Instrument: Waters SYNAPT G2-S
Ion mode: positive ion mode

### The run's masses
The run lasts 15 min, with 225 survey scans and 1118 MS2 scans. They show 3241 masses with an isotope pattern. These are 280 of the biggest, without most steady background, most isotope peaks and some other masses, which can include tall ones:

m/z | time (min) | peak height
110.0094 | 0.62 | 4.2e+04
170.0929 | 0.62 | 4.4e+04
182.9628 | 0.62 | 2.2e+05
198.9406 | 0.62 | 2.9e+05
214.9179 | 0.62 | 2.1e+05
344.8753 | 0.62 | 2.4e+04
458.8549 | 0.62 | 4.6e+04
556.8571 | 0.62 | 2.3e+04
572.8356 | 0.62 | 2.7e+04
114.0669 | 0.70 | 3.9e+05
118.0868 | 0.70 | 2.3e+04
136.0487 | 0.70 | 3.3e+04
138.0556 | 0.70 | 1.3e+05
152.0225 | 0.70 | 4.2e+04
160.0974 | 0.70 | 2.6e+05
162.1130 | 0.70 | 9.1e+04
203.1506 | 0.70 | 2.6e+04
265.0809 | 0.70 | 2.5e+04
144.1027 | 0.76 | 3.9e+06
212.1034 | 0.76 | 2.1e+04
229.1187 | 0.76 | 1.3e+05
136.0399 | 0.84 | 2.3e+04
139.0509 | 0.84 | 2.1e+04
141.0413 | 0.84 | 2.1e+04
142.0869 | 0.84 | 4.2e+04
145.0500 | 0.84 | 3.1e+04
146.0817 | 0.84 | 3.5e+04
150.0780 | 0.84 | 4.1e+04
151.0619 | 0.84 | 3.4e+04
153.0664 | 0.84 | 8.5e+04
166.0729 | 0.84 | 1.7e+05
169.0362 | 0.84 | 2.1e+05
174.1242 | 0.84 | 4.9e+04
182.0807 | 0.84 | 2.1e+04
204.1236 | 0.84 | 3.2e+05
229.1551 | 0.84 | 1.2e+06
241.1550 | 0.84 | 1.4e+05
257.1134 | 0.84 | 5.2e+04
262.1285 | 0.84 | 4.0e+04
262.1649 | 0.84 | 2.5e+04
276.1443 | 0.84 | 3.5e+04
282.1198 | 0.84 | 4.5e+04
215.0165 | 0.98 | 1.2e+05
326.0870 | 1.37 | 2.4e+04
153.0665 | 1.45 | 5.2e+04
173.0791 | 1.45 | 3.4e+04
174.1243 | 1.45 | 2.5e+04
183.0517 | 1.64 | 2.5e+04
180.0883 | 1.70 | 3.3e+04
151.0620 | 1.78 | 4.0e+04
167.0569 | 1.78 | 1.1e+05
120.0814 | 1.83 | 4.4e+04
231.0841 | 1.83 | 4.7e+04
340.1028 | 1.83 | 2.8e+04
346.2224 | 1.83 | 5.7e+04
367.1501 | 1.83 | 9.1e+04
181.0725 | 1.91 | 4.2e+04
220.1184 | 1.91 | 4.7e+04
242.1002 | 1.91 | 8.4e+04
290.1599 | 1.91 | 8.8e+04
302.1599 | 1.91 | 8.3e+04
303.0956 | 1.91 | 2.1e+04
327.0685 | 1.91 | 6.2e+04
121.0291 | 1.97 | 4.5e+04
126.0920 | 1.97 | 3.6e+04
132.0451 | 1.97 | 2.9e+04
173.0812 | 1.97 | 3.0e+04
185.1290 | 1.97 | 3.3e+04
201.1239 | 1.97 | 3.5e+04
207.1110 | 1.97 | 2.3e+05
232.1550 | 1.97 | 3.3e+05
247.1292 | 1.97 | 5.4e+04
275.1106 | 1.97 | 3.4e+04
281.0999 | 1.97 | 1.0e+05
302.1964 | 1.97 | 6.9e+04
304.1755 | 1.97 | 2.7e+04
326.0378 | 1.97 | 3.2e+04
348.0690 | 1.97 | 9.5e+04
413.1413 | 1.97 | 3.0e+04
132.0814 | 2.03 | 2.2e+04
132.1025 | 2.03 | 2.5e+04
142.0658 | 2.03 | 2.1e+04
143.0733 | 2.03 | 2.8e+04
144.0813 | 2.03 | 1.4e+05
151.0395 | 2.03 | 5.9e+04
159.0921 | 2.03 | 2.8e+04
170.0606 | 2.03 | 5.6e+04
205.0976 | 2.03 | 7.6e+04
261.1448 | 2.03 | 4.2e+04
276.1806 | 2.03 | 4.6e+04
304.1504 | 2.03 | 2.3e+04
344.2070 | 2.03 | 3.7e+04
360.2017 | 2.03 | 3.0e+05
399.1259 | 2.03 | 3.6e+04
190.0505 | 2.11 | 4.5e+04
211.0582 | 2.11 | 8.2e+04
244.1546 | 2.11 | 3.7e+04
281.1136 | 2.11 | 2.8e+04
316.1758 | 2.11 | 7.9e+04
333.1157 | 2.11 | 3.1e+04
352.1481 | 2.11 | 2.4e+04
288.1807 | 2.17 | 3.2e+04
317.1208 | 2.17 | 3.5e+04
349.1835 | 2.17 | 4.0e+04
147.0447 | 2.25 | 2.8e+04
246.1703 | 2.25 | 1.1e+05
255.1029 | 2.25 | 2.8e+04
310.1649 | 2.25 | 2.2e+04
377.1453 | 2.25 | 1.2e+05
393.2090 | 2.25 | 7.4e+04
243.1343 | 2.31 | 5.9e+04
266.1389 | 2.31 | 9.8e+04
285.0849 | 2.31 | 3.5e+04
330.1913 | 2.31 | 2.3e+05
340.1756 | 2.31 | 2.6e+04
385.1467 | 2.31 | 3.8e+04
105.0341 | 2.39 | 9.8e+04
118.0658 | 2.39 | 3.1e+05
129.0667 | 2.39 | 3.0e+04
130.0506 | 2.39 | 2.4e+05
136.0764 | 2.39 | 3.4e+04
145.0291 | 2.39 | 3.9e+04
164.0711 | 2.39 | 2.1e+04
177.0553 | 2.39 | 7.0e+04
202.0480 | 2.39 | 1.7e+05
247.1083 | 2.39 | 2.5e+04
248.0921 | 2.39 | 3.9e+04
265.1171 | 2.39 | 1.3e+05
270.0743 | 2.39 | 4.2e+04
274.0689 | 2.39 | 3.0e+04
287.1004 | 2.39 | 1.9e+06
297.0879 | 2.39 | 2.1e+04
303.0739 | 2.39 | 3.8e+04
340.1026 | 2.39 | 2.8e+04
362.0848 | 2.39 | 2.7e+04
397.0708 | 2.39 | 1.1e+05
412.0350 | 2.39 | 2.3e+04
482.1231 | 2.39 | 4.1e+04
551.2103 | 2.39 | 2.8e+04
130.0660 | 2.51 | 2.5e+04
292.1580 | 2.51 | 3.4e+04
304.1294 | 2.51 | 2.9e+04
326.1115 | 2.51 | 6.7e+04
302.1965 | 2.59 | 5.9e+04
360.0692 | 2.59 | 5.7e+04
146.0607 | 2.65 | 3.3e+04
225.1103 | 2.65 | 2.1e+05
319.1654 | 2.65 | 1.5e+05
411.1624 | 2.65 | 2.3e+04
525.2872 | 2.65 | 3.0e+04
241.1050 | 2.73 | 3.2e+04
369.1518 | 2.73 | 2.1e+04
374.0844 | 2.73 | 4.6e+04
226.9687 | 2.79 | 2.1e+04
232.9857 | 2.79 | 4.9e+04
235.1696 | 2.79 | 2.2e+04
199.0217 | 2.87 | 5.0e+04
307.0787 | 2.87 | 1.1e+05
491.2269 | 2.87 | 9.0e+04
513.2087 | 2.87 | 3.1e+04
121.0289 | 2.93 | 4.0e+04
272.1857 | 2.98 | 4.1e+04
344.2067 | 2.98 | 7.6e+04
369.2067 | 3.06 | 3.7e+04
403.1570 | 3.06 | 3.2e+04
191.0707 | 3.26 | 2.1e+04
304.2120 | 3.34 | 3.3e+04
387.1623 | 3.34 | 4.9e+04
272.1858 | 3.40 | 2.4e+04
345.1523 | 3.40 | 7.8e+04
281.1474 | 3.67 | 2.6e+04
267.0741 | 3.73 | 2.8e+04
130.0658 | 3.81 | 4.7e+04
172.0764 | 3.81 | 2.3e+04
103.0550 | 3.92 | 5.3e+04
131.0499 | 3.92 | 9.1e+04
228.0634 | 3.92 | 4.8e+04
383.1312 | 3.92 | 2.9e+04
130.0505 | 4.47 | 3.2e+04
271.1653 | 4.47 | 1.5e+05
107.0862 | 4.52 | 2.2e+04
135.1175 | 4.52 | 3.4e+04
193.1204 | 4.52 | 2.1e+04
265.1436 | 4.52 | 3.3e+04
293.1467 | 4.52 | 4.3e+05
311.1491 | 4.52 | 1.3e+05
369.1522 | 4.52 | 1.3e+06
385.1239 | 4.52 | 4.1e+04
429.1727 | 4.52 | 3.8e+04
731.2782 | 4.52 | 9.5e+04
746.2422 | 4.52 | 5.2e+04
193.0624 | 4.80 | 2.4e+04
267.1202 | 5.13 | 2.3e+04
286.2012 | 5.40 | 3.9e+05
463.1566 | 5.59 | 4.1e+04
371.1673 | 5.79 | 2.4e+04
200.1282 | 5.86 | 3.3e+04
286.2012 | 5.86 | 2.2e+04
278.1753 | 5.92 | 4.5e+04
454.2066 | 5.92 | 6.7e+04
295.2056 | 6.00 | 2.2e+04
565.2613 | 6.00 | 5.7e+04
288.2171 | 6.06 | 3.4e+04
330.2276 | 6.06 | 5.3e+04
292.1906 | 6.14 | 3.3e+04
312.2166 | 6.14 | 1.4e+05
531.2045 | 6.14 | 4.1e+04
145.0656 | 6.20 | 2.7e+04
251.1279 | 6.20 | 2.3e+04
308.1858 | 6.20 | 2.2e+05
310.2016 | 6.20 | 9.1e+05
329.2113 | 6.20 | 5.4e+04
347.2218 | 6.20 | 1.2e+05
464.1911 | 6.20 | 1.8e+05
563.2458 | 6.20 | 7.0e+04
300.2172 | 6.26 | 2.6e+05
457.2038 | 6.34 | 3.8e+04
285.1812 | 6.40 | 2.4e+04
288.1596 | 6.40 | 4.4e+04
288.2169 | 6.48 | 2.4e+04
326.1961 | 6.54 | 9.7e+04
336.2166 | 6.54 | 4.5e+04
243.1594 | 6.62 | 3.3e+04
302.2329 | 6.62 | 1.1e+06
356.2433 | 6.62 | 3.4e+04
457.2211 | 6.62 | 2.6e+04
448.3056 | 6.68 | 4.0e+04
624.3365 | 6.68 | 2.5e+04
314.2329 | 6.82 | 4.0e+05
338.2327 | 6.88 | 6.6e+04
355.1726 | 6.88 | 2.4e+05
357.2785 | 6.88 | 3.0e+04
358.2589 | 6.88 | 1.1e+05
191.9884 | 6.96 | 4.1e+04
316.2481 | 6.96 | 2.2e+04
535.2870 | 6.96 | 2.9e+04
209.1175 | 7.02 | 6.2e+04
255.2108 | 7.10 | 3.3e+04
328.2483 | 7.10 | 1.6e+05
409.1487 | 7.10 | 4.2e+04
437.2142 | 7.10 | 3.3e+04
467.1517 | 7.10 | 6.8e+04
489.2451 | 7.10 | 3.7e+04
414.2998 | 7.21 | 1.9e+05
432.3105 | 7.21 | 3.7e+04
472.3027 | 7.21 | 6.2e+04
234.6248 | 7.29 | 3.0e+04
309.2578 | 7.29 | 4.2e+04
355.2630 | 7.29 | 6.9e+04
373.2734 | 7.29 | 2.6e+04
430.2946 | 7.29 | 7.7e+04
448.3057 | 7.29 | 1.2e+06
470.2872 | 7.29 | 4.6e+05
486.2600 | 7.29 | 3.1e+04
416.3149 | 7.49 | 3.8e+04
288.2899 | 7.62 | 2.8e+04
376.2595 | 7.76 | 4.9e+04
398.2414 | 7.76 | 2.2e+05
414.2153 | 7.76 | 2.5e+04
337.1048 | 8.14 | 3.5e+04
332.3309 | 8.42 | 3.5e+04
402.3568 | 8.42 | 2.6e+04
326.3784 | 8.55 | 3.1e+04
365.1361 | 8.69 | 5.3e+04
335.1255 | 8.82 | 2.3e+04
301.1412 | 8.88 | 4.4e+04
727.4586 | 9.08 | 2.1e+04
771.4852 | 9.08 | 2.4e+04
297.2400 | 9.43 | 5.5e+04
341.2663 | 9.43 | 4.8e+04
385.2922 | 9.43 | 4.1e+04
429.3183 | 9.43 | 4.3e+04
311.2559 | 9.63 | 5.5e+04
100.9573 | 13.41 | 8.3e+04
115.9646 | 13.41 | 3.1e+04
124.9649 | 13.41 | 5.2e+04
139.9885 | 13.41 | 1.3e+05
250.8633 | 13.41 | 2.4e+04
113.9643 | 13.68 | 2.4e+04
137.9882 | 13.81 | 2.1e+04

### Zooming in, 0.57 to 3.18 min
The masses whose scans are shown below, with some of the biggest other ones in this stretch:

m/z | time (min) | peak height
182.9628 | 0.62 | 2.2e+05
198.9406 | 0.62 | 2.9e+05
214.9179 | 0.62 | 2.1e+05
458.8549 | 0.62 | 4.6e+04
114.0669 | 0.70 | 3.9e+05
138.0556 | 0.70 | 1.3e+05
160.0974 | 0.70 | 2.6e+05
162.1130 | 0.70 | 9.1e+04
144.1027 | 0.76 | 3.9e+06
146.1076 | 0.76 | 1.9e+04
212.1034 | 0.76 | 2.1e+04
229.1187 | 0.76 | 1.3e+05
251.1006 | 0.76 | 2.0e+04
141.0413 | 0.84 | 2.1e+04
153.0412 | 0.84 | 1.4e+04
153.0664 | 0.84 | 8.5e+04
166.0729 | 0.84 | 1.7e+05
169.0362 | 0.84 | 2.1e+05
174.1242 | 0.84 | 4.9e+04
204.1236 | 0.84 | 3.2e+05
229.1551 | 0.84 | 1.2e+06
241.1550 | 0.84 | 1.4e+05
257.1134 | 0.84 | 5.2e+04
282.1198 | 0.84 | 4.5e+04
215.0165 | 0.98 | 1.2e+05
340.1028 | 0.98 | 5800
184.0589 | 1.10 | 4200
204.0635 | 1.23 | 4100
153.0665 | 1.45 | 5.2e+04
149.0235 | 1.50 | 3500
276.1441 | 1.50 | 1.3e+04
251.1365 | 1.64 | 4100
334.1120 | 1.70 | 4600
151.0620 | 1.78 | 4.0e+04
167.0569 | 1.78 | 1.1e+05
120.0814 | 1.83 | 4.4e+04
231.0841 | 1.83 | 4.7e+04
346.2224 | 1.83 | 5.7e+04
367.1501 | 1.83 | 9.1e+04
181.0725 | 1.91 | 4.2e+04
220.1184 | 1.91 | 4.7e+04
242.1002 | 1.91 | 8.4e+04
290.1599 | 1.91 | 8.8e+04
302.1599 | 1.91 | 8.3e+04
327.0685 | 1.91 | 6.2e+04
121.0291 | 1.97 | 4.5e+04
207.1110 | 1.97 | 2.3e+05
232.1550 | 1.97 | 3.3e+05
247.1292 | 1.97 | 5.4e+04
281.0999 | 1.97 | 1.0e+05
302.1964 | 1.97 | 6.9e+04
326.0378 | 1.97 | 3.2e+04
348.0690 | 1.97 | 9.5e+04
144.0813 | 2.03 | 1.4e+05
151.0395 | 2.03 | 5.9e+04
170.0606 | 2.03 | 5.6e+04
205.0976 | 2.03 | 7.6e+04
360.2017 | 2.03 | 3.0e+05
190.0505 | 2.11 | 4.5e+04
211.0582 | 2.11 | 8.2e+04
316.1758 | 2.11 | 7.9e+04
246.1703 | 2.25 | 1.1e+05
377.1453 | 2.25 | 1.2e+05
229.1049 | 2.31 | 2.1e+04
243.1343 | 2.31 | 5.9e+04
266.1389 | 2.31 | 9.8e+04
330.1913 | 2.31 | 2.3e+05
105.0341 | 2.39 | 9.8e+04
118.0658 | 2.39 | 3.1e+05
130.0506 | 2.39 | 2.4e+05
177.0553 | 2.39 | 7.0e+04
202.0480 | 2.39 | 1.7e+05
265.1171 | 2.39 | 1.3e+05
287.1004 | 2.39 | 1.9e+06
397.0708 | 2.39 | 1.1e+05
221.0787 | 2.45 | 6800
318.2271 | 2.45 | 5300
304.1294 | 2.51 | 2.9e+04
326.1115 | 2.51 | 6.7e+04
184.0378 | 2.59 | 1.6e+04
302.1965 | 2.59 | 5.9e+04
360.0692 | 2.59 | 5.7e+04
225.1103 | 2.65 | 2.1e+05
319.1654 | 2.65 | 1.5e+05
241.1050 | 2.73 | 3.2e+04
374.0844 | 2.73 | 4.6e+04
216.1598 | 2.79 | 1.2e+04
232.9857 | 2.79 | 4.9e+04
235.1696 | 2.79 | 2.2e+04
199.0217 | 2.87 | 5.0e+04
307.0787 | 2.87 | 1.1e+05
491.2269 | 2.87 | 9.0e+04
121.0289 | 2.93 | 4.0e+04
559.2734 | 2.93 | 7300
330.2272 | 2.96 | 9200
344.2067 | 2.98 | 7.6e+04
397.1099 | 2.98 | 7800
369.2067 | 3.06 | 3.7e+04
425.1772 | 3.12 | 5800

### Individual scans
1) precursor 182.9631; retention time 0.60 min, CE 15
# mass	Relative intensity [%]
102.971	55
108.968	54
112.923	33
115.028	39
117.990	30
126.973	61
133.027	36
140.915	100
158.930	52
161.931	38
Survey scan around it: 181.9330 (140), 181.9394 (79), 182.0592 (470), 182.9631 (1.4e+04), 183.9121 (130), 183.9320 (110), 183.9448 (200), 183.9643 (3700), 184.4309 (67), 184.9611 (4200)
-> Precursor loses C3H6 to 140.915.

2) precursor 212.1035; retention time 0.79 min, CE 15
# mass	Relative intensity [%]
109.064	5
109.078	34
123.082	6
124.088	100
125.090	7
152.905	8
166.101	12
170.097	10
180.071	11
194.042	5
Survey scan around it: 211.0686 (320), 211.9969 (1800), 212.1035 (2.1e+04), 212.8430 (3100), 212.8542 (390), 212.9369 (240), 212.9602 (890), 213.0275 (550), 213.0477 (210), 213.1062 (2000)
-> Ion C9H14N3O3+, likely [M+H]+ of C9H13N3O3; structure open. Confidence 0.93. Class: Carboxylic acids and derivatives. This scan alone may not settle the call.
Peak assignments:
- 109.064: C7H9O+
- 123.082: C8H11O+ (CH3N3O2 lost)
- 124.088: C6H10N3+ (C3H4O3 lost)
Chance of each structure for C9H13N3O3 [M+H]+:
- N-Acetyl-1-methyl-histidine, CC(=O)NC(Cc1cn(C)cn1)C(=O)O: 28%
- none of these: 72%

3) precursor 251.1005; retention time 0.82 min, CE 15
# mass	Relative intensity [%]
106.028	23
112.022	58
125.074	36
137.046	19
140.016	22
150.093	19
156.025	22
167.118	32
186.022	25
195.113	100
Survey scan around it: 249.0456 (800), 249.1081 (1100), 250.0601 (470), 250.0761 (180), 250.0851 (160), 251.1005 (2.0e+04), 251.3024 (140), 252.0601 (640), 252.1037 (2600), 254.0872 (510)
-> Ion C10H16N2NaO4+, likely [M+Na]+ of C10H16N2O4; structure open. Another ion of the same compound would help confirm this. Confidence 0.76.
Peak assignments:
- 106.028: C6H4NO+
- 150.093: C9H12NO+
- 156.025: C4H7NNaO4+ (C6H9N lost)
- 167.118: C9H15N2O+ (CHNaO3 lost)

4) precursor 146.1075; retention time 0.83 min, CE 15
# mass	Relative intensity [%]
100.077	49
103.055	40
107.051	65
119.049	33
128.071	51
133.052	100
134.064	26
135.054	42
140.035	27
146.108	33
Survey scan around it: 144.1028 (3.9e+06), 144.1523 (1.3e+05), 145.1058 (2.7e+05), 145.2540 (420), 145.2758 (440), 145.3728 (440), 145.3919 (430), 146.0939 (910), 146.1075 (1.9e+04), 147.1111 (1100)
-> Low-mass fragments fit 100.077 C5H10NO+.

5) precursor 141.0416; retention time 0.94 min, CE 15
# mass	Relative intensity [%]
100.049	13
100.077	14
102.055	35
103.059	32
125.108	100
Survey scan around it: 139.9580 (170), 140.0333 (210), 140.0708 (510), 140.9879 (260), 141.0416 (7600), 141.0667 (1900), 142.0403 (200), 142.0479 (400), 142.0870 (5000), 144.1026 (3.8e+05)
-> Low-mass fragments fit 102.055 C4H8NO2+.

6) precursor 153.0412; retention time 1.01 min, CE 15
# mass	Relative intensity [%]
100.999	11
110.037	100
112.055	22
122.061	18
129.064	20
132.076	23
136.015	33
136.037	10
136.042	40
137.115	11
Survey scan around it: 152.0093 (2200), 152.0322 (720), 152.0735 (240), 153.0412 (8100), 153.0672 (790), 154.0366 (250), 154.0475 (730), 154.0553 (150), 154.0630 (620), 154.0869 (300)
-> Ion formula probably C5H5N4O2+. Much of the strong signal is not assigned to this ion.

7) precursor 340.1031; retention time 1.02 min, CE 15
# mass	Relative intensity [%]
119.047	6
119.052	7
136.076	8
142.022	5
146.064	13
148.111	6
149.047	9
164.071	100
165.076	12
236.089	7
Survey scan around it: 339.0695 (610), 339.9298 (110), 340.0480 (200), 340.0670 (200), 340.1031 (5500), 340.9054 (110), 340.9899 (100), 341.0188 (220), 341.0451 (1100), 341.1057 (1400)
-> Ion C15H18NO8+, likely [M+H]+ of C15H17NO8; structure open. Confidence 0.80.
Peak assignments:
- 136.076: C8H10NO+
- 148.111: C10H14N+
- 164.071: C9H10NO2+

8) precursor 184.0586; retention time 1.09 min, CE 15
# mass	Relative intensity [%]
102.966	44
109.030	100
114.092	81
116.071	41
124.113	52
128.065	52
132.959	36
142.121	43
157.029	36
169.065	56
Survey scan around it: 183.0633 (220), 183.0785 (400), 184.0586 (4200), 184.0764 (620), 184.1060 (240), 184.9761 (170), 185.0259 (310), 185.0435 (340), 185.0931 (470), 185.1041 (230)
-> Low-mass fragments fit 116.071 C5H10NO2+.

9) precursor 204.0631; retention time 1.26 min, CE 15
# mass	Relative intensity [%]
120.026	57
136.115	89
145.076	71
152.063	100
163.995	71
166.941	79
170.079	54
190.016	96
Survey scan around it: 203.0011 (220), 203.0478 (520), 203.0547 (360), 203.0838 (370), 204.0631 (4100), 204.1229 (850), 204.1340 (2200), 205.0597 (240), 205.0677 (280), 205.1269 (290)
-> Ion formula C9H11NNaO3+; adduct and structure open. Another ion of the same compound would help confirm this. Much of the strong signal is not assigned to this ion. The spectrum may be mixed.

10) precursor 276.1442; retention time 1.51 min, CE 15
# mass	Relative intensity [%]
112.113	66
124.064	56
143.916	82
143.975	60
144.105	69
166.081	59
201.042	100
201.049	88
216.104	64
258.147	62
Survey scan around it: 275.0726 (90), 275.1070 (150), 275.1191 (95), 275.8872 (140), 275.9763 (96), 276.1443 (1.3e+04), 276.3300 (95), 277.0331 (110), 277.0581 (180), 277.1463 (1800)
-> Low-mass fragments fit 112.113 C7H14N+.

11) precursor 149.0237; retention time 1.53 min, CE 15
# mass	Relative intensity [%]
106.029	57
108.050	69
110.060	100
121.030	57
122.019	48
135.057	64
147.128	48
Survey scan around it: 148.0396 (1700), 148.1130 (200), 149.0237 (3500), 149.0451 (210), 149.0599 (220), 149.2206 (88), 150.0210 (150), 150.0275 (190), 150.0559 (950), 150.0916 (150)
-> Ion formula probably C8H5O3+. Another ion of the same compound would help confirm this. Much of the strong signal is not assigned to this ion.

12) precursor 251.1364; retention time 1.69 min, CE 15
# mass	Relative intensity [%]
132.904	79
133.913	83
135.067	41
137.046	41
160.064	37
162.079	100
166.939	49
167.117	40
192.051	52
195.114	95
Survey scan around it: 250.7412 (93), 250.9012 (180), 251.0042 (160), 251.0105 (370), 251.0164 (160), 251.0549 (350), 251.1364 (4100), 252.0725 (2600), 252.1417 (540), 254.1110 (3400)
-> Ion formula C11H20N2NaO3+; adduct and structure open. Another ion of the same compound would help confirm this.

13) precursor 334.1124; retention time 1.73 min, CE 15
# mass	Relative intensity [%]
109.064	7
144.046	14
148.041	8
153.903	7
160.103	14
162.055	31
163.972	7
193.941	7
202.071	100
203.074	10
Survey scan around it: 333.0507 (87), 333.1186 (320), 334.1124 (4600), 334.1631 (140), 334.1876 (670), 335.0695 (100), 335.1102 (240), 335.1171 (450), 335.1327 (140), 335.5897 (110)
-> Tentatively N2,N2-Dimethylguanosine, CN(C)c1nc2c(ncn2C2OC(CO)C(O)C2O)c(=O)[nH]1 (C12H17N5O5, [M+Na]+). Another ion of the same compound would help confirm this. Confidence 0.52.
Peak assignments:
- 109.064: C7H9O+
- 144.046: C9H6NO+
- 162.055: C9H8NO2+
- 202.071: C7H9N5NaO+

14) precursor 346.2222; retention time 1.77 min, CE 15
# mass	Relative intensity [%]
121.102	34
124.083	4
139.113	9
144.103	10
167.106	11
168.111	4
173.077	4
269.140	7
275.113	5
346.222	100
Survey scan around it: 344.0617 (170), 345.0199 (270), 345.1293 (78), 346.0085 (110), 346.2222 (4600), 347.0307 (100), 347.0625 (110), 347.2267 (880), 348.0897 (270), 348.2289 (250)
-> Low-mass fragments fit 144.103 C7H14NO2+, 121.102 C9H13+.

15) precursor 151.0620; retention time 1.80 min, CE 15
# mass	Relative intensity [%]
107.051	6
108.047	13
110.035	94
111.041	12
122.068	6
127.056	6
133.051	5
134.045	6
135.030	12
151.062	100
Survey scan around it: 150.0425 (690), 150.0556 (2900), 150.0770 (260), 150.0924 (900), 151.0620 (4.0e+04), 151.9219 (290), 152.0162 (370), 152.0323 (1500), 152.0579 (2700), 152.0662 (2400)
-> Ion formula C6H7N4O+; adduct and structure open. This scan alone may not settle the call. Confidence 0.98.
Peak assignments:
- 110.035: C4H4N3O+ (C2H3N lost)
- 133.051: C6H5N4+ (H2O lost)
- 135.030: C5H3N4O+ (CH4 lost)
- 151.062: C6H7N4O+ precursor

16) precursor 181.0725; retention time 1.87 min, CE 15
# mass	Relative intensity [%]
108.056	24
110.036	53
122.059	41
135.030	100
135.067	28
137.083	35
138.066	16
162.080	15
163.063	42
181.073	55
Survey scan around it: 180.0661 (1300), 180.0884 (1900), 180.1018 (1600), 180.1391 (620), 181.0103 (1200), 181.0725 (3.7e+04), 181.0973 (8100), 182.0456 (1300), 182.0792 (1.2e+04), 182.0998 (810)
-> Ion C7H9N4O2+, likely [M+H]+ of C7H8N4O2; structure open. Confidence 0.94.
Peak assignments:
- 108.056: C5H6N3+ (C2H3NO2 lost)
- 110.036: C4H4N3O+ (C3H5NO lost)
- 135.030: C5H3N4O+ (C2H6O lost)
- 135.067: C6H7N4+ (CH2O2 lost)
- 137.083: C6H9N4+ (CO2 lost)
- 138.066: C6H8N3O+ (HNCO lost)
- 163.063: C7H7N4O+ (H2O lost)
- 181.073: C7H9N4O2+ precursor
Chance of each structure for C7H8N4O2 [M+H]+:
- Theobromine, Cn1cnc2c1c(=O)[nH]c(=O)n2C: 15%
- Theophylline, Cn1c(=O)c2[nH]cnc2n(C)c1=O: 3%
- none of these: 82%

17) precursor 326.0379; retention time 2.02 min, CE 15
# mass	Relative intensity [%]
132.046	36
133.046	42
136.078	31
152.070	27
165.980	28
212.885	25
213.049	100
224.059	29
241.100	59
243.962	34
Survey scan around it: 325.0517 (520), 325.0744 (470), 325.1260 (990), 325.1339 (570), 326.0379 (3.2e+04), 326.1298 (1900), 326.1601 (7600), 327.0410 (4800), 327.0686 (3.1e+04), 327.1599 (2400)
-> Ion formula probably C11H12N5O3S2+. This scan alone may not settle the call. Much of the strong signal is not assigned to this ion.

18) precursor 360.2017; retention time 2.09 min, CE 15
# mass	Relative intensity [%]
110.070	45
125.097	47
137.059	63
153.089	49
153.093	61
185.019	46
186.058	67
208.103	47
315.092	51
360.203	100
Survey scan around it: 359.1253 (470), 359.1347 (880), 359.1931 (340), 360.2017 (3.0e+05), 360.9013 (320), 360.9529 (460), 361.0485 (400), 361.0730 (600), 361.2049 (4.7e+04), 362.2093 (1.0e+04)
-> Ion formula probably C17H30NO7+. This scan alone may not settle the call. Much of the strong signal is not assigned to this ion.

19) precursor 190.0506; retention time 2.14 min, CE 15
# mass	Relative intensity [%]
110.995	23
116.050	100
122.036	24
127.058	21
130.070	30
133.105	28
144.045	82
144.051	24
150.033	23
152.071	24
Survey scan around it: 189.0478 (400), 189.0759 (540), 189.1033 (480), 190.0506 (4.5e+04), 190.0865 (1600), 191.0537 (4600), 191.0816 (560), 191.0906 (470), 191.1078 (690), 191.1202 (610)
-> Ion formula probably C10H8NO3+. Much of the strong signal is not assigned to this ion.

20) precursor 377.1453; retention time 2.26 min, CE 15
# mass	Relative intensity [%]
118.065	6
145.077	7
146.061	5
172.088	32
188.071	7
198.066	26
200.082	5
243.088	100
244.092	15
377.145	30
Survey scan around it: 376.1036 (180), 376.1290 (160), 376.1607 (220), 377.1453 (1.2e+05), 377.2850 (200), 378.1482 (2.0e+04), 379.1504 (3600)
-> Likely Riboflavin, Cc1cc2nc3c(=O)[nH]c(=O)nc-3n(CC(O)C(O)C(O)CO)c2cc1C (C17H20N4O6, [M+H]+). Confidence 0.88. Class: Pteridines and derivatives.
Peak assignments:
- 118.065: C8H8N+
- 145.077: C9H9N2+
- 146.061: C9H8NO+
- 172.088: C10H10N3+
- 188.071: C11H10NO2+
- 198.066: C11H8N3O+
- 200.082: C11H10N3O+
- 377.145: C17H21N4O6+ precursor
Chance of each structure for C17H20N4O6 [M+H]+:
- Riboflavin, Cc1cc2nc3c(=O)[nH]c(=O)nc-3n(CC(O)C(O)C(O)CO)c2cc1C: 88%
- none of these: 12%

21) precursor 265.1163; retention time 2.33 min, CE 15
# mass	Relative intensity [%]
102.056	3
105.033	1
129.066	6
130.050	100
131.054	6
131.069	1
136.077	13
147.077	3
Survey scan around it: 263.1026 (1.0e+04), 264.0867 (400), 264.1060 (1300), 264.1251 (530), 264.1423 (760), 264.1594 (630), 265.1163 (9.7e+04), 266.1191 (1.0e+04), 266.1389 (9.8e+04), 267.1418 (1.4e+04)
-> Best structure, with high confidence: Phenylacetylglutamine, NC(=O)CCC(NC(=O)Cc1ccccc1)C(=O)O (C13H16N2O4, [M+H]+). Confidence 0.93. Class: Carboxylic acids and derivatives.
Peak assignments:
- 129.066: C5H9N2O2+
- 130.050: C5H8NO3+ (piece *C(CCC(N)=O)C(=O)O)
- 136.077: C8H10NO+ (piece *NC(=O)Cc1ccccc1)
Chance of each structure for C13H16N2O4 [M+H]+:
- Phenylacetylglutamine, NC(=O)CCC(NC(=O)Cc1ccccc1)C(=O)O: 93%
- none of these: 7%

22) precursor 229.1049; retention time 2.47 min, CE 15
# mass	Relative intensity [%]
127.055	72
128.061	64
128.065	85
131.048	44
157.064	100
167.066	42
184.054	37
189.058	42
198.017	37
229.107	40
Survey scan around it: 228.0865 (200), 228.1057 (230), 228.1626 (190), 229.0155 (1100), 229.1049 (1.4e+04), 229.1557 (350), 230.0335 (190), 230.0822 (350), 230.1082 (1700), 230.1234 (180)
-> Low-mass fragments fit 127.055 C10H7+.

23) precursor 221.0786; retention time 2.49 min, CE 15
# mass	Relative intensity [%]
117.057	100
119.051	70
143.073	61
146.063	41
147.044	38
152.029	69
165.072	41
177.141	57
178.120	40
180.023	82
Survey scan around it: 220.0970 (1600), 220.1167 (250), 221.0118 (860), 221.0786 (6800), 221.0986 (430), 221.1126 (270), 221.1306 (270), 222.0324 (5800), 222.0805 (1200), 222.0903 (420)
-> No confident match or formula.

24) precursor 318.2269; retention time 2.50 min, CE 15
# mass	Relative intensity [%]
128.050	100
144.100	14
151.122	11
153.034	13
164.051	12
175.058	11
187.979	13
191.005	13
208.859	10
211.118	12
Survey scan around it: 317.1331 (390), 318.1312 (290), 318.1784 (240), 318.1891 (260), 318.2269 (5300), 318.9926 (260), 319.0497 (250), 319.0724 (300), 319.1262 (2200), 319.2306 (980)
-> No annotation.

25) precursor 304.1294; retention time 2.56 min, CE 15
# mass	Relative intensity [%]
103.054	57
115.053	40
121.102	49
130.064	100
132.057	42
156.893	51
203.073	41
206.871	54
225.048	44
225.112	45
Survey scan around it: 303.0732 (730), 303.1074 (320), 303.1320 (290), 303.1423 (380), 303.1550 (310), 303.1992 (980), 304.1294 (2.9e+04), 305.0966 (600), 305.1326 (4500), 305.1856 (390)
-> Ion formula probably C15H18N3O4+. This scan alone may not settle the call. Much of the strong signal is not assigned to this ion.

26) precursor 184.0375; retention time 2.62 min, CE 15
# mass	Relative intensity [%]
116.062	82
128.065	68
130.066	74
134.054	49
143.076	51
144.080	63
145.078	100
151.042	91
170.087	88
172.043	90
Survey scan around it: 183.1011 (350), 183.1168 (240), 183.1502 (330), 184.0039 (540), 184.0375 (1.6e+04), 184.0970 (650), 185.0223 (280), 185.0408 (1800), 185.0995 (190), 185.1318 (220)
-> Ion formula probably C9H7NNaO2+. Another ion of the same compound would help confirm this. Much of the strong signal is not assigned to this ion.

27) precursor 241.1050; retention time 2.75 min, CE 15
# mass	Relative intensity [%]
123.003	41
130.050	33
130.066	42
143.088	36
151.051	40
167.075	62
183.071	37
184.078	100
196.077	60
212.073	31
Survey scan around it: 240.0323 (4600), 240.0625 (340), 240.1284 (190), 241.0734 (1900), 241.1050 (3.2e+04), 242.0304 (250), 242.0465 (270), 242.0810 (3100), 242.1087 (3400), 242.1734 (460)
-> Low-mass fragments fit 130.066 C9H8N+. Commonly read as 130.066 (indole methylene), though other structures fit.

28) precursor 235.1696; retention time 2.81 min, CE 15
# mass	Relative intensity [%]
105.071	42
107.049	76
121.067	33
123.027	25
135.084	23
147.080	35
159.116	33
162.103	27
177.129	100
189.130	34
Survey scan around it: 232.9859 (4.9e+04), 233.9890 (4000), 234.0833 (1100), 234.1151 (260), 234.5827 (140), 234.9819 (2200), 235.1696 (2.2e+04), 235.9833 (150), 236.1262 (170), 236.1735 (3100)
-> Ion formula C15H23O2+; adduct and structure open. Much of the strong signal is not assigned to this ion.

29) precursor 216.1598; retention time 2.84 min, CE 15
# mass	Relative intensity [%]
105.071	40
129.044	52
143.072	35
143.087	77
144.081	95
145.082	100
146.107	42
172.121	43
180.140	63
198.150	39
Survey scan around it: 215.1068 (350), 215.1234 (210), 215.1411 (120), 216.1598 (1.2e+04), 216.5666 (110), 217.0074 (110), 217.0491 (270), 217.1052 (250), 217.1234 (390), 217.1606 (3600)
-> Ion formula probably C11H22NO3+. Much of the strong signal is not assigned to this ion.

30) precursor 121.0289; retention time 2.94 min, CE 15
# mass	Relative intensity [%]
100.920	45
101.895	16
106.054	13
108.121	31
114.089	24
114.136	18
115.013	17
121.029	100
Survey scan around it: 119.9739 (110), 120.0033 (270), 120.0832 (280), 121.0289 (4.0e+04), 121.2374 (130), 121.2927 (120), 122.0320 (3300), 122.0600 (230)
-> Ion formula probably C7H5O2+. Possibly formed in the source. Much of the strong signal is not assigned to this ion.

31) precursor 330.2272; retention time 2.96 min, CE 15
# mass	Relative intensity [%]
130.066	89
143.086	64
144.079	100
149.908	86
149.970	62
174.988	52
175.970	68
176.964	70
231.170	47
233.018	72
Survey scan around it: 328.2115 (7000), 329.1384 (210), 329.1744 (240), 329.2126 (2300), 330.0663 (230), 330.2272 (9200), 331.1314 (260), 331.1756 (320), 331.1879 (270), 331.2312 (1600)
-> Ion formula probably C17H32NO5+. Another ion of the same compound would help confirm this. Much of the strong signal is not assigned to this ion.

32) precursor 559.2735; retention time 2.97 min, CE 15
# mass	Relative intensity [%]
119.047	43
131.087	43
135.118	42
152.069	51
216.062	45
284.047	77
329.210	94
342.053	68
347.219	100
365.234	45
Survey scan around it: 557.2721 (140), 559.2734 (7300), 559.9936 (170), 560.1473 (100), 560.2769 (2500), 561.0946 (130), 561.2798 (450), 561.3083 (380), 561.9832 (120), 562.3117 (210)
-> Low-mass fragments fit 135.118 C10H15+.

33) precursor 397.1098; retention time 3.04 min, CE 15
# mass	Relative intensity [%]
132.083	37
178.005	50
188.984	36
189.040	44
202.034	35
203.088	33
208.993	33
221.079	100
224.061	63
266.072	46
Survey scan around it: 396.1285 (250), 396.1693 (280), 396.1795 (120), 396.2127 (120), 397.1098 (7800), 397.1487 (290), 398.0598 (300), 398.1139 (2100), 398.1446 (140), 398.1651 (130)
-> Precursor loses C6H8O6 to 221.079.

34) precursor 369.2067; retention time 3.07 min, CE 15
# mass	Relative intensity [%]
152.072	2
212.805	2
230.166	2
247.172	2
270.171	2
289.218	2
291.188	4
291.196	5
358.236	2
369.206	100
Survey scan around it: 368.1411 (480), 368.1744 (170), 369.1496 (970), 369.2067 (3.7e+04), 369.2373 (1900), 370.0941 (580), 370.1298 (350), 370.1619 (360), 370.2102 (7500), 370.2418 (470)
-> Low-mass fragments fit 152.072 C8H10NO2+.

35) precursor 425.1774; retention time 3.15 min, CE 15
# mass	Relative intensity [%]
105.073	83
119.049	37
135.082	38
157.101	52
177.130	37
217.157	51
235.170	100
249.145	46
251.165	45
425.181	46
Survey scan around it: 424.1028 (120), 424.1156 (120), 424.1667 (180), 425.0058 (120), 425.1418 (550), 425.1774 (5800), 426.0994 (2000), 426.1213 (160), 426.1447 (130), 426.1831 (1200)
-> Precursor loses C6H8O6 to 249.145. Low-mass fragments fit 135.082 C9H11O+.

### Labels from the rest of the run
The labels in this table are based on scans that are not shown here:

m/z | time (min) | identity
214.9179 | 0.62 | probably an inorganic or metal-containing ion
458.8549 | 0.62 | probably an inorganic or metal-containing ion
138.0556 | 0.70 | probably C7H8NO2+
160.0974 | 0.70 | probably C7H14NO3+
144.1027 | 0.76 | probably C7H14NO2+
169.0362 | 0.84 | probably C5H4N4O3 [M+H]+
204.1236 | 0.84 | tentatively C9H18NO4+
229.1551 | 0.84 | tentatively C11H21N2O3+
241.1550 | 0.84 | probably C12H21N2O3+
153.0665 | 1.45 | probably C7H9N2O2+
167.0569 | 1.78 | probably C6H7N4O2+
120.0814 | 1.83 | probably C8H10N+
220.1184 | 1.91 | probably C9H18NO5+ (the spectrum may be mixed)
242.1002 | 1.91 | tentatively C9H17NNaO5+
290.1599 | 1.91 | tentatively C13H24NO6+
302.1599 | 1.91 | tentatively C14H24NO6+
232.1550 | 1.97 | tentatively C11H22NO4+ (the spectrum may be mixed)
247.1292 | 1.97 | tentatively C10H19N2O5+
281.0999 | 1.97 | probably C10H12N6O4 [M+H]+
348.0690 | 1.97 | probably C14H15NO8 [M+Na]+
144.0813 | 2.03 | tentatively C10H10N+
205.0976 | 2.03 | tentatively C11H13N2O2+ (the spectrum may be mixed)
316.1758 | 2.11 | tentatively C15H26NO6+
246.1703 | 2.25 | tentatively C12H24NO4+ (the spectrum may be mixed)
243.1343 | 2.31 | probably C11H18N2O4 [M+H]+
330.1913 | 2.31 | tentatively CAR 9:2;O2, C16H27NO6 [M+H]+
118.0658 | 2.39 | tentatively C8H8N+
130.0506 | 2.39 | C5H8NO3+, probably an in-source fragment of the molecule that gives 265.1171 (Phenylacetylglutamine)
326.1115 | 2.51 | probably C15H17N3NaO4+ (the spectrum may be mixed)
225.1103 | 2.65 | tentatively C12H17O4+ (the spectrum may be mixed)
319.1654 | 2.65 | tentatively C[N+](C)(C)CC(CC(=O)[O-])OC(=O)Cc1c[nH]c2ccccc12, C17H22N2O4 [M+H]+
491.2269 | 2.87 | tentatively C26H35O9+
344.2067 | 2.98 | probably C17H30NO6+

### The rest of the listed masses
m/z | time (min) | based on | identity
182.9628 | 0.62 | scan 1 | unknown
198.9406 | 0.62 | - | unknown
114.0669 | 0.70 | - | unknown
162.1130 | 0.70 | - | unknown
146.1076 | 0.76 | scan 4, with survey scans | probably an isotope peak of 144.1027
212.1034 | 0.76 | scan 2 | probably C9H13N3O3 [M+H]+
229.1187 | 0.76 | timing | probably [M+H]+ of the molecule that gives 251.1006 (C10H16N2O4)
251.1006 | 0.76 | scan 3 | probably C10H16N2O4 [M+Na]+
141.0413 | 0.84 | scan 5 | unknown
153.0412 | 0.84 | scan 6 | tentatively C5H5N4O2+ (the spectrum may be mixed)
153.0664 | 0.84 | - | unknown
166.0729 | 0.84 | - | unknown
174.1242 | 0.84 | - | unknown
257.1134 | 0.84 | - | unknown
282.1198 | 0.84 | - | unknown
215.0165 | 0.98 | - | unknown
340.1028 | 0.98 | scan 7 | probably C15H17NO8 [M+H]+
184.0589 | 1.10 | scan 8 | unknown
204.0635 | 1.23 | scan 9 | probably C9H11NNaO3+ (the spectrum may be mixed)
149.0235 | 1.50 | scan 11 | tentatively C8H5O3+ (the spectrum may be mixed)
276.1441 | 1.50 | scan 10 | unknown
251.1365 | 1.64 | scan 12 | probably C11H20N2NaO3+
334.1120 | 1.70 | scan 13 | tentatively N2,N2-Dimethylguanosine, C12H17N5O5 [M+Na]+
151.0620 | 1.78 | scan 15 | probably C6H7N4O+
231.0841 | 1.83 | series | likely an ethoxylated polymer, in a series with steps of C2H4O
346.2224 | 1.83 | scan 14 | unknown
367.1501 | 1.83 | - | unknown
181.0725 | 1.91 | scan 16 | probably C7H8N4O2 [M+H]+
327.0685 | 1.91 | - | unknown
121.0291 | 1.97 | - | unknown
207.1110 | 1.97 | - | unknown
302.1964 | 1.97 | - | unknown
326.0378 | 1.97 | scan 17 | tentatively C11H12N5O3S2+ (the spectrum may be mixed)
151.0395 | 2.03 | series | likely an ethoxylated polymer, in a series with steps of C2H4O
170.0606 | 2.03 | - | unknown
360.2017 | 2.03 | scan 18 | tentatively C17H30NO7+ (the spectrum may be mixed)
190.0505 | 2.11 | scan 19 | tentatively C10H8NO3+ (the spectrum may be mixed)
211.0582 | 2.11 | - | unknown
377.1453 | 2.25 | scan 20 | likely Riboflavin, C17H20N4O6 [M+H]+
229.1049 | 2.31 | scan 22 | unknown
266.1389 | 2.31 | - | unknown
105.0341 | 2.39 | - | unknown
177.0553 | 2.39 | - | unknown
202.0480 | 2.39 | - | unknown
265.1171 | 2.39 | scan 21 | Phenylacetylglutamine, C13H16N2O4 [M+H]+
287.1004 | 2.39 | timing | probably [M+Na]+ of the molecule that gives 265.1171 (Phenylacetylglutamine)
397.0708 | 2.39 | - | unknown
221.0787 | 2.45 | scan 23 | unknown
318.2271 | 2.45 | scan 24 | unknown
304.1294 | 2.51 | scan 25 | tentatively C15H18N3O4+ (the spectrum may be mixed)
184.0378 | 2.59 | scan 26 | tentatively C9H7NNaO2+ (the spectrum may be mixed)
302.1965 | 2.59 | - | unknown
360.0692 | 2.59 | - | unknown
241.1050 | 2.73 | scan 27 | unknown
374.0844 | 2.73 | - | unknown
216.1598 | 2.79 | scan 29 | tentatively C11H22NO3+ (the spectrum may be mixed)
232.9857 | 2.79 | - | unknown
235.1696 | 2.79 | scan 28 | probably C15H23O2+ (the spectrum may be mixed)
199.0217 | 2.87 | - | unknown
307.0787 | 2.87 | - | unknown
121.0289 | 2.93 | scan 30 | tentatively C7H5O2+ (the spectrum may be mixed)
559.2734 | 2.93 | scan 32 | unknown
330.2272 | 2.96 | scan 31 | tentatively C17H32NO5+ (the spectrum may be mixed)
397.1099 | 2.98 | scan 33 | unknown
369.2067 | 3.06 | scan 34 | unknown
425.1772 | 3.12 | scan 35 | unknown

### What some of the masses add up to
- At 0.76 min, 2 masses probably come from one molecule, C10H16N2O4: 251.1006 [M+Na]+ and 229.1187 [M+H]+.
- At 2.39 min, 3 masses probably come from one molecule, Phenylacetylglutamine (C13H16N2O4): 265.1171 [M+H]+, 287.1004 [M+Na]+ and 130.0506 fragment.